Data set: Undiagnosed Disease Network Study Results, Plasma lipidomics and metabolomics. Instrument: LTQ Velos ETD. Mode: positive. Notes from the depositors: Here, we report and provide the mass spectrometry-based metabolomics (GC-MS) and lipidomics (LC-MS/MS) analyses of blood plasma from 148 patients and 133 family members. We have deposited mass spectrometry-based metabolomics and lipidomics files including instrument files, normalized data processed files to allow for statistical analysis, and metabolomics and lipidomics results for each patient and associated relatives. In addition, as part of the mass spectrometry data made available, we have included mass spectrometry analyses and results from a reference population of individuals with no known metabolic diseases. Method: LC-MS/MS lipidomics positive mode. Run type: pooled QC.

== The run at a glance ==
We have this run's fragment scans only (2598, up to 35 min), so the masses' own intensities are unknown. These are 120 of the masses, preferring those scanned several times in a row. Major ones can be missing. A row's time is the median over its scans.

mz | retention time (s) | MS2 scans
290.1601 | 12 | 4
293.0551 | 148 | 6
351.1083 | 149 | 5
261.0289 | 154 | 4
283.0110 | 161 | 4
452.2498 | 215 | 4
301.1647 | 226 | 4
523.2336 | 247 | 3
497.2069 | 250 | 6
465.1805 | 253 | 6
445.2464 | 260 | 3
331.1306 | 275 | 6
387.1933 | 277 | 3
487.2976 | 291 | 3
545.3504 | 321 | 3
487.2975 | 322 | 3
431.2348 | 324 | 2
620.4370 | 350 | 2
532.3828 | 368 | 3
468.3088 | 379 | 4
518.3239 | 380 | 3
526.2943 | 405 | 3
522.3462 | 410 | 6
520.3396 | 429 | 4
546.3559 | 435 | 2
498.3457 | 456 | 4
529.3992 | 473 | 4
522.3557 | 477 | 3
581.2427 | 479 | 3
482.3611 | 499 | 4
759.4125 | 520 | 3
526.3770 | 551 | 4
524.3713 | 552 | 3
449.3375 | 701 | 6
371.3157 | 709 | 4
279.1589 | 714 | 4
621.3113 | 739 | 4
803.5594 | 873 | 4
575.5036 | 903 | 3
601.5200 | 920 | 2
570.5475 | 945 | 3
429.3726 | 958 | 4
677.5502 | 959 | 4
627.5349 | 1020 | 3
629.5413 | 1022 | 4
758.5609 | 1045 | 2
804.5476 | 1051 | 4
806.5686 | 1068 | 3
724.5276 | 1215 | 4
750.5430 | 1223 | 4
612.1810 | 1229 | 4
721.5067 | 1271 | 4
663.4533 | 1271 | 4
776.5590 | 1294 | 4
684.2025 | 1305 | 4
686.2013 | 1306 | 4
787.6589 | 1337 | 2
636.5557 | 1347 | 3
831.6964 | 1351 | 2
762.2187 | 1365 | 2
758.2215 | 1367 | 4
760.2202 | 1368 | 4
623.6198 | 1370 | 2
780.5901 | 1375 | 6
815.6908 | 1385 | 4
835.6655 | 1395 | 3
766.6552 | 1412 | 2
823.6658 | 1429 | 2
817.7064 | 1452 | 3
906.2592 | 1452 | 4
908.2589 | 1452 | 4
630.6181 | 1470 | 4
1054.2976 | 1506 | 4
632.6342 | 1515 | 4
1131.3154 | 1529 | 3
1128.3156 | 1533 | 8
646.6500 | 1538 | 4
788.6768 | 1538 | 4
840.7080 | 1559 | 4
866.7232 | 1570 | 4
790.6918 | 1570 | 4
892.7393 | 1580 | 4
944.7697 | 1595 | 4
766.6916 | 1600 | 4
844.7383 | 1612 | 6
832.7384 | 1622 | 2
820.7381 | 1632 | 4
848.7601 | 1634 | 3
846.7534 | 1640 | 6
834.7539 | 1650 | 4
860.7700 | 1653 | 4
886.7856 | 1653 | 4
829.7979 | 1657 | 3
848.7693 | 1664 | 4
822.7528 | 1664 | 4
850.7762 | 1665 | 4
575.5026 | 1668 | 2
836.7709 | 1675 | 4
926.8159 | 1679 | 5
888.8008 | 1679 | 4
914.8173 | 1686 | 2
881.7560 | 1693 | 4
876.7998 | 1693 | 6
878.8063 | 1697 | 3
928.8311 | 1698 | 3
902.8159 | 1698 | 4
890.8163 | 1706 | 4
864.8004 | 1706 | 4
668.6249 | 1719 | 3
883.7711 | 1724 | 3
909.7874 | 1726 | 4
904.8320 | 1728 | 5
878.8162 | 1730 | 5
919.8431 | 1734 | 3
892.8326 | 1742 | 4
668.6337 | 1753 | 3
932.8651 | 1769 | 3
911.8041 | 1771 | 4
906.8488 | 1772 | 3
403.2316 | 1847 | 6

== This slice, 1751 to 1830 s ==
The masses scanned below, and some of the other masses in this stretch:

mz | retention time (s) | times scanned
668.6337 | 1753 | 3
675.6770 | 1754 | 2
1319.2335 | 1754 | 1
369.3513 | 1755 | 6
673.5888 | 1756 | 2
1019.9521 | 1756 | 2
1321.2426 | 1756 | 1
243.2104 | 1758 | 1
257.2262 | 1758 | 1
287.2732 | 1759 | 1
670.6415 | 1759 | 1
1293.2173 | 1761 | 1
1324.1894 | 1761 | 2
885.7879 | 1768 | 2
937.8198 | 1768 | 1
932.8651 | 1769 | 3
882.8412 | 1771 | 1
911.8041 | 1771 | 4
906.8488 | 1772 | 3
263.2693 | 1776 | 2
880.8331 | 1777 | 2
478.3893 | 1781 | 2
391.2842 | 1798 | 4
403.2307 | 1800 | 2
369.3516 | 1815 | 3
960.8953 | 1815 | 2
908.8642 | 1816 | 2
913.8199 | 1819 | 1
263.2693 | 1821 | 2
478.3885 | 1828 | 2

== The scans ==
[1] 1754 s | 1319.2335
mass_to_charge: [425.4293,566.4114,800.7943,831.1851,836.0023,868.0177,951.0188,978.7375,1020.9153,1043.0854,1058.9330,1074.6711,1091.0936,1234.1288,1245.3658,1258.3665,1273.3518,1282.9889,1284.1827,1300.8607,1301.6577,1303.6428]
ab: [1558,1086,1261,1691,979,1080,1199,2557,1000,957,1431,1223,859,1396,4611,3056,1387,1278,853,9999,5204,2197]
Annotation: Best ion formula, uncertain: C90H160NO4+. This ion alone may not settle the call.

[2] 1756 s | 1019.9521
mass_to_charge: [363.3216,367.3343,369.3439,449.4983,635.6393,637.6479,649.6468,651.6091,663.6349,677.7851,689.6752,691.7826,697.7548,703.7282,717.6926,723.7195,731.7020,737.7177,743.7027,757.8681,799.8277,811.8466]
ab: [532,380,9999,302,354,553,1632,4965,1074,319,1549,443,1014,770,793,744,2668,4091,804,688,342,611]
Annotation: Best ion formula, uncertain: C72H123O2+. A better scan would help confirm this.

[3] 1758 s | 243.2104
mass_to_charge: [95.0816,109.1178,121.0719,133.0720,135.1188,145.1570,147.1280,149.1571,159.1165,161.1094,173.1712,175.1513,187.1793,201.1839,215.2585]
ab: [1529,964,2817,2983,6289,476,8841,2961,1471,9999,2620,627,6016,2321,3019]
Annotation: Composition C18H27+; not identified further. A better scan would help confirm this. Some main peaks are unassigned, so the spectrum may be mixed.

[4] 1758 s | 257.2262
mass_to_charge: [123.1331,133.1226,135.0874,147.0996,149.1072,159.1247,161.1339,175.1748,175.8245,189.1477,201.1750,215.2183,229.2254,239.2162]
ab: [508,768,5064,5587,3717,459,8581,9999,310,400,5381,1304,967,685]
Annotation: Composition C19H29+; not identified further. A better scan would help confirm this. Some main peaks are unassigned, so the spectrum may be mixed.

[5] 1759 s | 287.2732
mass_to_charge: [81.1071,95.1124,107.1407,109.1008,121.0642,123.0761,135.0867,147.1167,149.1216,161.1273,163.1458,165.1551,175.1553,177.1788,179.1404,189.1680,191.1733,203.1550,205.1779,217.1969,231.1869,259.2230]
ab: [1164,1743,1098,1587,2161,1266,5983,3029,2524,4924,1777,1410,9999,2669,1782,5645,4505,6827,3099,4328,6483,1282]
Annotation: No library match. No confident formula. By mass alone: 147.1167 C11H15+, 109.1008 C8H13+.

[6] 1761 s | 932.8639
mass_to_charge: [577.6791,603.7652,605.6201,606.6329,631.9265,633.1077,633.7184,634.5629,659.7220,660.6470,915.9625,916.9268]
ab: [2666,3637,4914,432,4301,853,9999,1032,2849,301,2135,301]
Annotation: Best ion formula, uncertain: C59H114NO6+.

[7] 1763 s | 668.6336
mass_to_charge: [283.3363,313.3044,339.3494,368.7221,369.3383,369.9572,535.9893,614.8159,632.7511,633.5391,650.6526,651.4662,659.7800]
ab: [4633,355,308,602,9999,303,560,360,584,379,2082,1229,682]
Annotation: Best ion formula, uncertain: C45H82NO2+.
Assigned peaks: 369.3383: C26H43N+•; 283.3363: C20H43+

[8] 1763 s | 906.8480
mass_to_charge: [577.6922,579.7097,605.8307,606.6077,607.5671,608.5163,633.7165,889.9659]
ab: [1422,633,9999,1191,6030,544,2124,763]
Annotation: Best ion formula, uncertain: C57H112NO6+.

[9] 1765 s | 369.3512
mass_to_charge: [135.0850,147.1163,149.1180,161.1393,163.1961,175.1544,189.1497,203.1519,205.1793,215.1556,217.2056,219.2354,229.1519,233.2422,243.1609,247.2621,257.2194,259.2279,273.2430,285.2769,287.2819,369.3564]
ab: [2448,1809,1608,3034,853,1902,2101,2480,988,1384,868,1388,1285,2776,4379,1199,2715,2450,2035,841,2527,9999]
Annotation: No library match. No confident formula. By mass alone: 161.1393 C6H17N4O+, 149.1180 C7H17O3+, 147.1163 C11H15+.

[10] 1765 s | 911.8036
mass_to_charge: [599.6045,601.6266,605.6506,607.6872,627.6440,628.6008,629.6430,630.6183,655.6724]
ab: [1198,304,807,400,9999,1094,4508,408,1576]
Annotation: Best ion formula, uncertain: C59H107O6+.
Assigned peaks: 627.6440: C44H83O+

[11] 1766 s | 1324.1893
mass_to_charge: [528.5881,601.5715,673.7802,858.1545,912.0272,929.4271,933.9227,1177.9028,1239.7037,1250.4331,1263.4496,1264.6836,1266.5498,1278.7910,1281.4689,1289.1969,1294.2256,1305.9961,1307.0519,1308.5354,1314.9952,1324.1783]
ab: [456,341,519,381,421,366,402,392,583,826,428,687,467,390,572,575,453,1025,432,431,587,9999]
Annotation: Best ion formula, uncertain: C90H156NaO4+. This ion alone may not settle the call.

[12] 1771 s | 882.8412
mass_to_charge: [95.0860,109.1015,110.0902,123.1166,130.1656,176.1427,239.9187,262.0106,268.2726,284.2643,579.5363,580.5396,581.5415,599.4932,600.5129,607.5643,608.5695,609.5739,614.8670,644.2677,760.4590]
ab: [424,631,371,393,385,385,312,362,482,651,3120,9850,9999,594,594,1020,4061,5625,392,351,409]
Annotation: Best ion formula, uncertain: C55H110NO6+. The selected precursor is its M+2 isotope peak.

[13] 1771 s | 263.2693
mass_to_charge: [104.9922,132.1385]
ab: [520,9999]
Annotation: Best ion formula, uncertain: C14H35N2O2+.
Assigned peaks: 132.1385: C7H18NO+

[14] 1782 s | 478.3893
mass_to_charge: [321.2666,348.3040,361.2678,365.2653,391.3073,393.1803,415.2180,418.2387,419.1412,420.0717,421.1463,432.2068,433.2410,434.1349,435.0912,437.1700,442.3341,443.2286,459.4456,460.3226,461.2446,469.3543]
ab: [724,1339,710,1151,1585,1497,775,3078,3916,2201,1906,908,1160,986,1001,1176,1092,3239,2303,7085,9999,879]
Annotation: Best ion formula, uncertain: C29H52NO4+.

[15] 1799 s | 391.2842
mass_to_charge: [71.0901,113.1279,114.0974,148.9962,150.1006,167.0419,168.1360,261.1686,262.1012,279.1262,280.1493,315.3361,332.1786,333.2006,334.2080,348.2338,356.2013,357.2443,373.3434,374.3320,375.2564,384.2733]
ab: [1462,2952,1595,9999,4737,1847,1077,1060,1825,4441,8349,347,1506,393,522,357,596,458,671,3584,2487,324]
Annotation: Composition C24H39O4+; not identified further. A better scan would help confirm this. Some main peaks are unassigned, so the spectrum may be mixed.

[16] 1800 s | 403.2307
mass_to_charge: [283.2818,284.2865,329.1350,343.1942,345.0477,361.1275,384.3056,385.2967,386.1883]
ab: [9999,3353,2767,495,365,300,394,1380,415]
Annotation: Best ion formula, uncertain: C20H35O8+. A better scan would help confirm this.

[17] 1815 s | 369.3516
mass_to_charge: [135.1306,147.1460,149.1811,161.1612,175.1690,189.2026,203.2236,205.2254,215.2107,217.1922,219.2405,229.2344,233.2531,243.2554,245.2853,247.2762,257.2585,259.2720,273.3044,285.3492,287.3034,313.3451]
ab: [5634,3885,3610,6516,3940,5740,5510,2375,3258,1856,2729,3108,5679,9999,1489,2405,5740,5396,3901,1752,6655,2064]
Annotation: Best ion formula, uncertain: C27H45+. A better scan would help confirm this. Some main peaks are unassigned, so the spectrum may be mixed.

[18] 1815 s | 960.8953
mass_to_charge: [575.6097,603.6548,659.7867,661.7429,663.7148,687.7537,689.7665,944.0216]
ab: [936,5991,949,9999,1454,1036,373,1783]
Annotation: Best ion formula, uncertain: C61H118NO6+.

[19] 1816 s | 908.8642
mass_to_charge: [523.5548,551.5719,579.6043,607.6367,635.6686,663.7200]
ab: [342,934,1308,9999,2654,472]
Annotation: Best ion formula, uncertain: C57H114NO6+.
Assigned peaks: 635.6686: C43H87O2+; 607.6367: C41H83O2+

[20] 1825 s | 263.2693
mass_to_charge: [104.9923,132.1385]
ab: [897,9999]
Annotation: Best ion formula, uncertain: C14H35N2O2+.
Assigned peaks: 132.1385: C7H18NO+

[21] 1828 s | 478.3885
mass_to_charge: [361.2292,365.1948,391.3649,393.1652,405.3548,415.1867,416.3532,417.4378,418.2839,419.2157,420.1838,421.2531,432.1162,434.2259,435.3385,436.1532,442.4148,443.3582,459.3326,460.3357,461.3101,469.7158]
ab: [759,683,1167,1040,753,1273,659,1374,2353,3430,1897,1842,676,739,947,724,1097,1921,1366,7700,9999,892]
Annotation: Best ion formula, uncertain: C29H52NO4+. A better scan would help confirm this.

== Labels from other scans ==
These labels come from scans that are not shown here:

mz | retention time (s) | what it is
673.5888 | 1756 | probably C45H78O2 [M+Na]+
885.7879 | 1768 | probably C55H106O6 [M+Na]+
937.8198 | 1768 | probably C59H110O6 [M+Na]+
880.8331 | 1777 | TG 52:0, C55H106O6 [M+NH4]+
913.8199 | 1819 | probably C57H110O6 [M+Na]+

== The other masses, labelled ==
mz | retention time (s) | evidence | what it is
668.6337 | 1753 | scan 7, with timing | probably [M+NH4]+ of the molecule that gives 673.5888 (C45H78O2)
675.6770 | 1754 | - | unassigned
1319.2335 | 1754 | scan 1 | tentatively C90H160NO4+
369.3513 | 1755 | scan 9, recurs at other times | unassigned (perhaps background, or a peak's tail)
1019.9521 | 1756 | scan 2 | tentatively C72H123O2+
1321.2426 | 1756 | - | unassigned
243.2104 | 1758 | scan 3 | probably C18H27+ (the spectrum may be mixed)
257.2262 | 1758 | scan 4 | probably C19H29+ (the spectrum may be mixed)
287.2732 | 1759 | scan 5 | unassigned
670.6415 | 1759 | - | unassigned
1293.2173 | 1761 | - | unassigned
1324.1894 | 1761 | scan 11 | tentatively C90H156NaO4+
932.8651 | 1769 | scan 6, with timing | probably [M+NH4]+ of the molecule that gives 937.8198 (C59H110O6)
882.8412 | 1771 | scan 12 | perhaps an isotope peak of C55H110NO6+
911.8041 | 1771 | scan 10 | tentatively C59H107O6+
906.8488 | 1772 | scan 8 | tentatively C57H112NO6+
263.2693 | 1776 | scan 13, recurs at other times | tentatively C14H35N2O2+ (perhaps background, or a peak's tail)
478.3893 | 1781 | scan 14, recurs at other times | tentatively C29H52NO4+ (perhaps background, or a peak's tail)
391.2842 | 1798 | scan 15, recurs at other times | probably C24H39O4+ (the spectrum may be mixed) (perhaps background, or a peak's tail)
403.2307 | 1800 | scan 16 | tentatively C20H35O8+
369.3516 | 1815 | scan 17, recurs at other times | tentatively C27H45+ (the spectrum may be mixed) (perhaps background, or a peak's tail)
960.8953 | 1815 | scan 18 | tentatively C61H118NO6+
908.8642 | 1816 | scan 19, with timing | probably [M+NH4]+ of the molecule that gives 913.8199 (C57H110O6)
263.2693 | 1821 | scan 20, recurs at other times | tentatively C14H35N2O2+ (perhaps background, or a peak's tail)
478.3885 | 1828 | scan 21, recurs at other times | tentatively C29H52NO4+ (perhaps background, or a peak's tail)

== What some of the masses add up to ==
- At 1756 s, 2 masses probably come from one molecule, C45H78O2: 673.5888 [M+Na]+ and 668.6337 [M+NH4]+.
- At 1768 s, 2 masses probably come from one molecule, C59H110O6: 937.8198 [M+Na]+ and 932.8651 [M+NH4]+.
- At 1819 s, 2 masses probably come from one molecule, C57H110O6: 913.8199 [M+Na]+ and 908.8642 [M+NH4]+.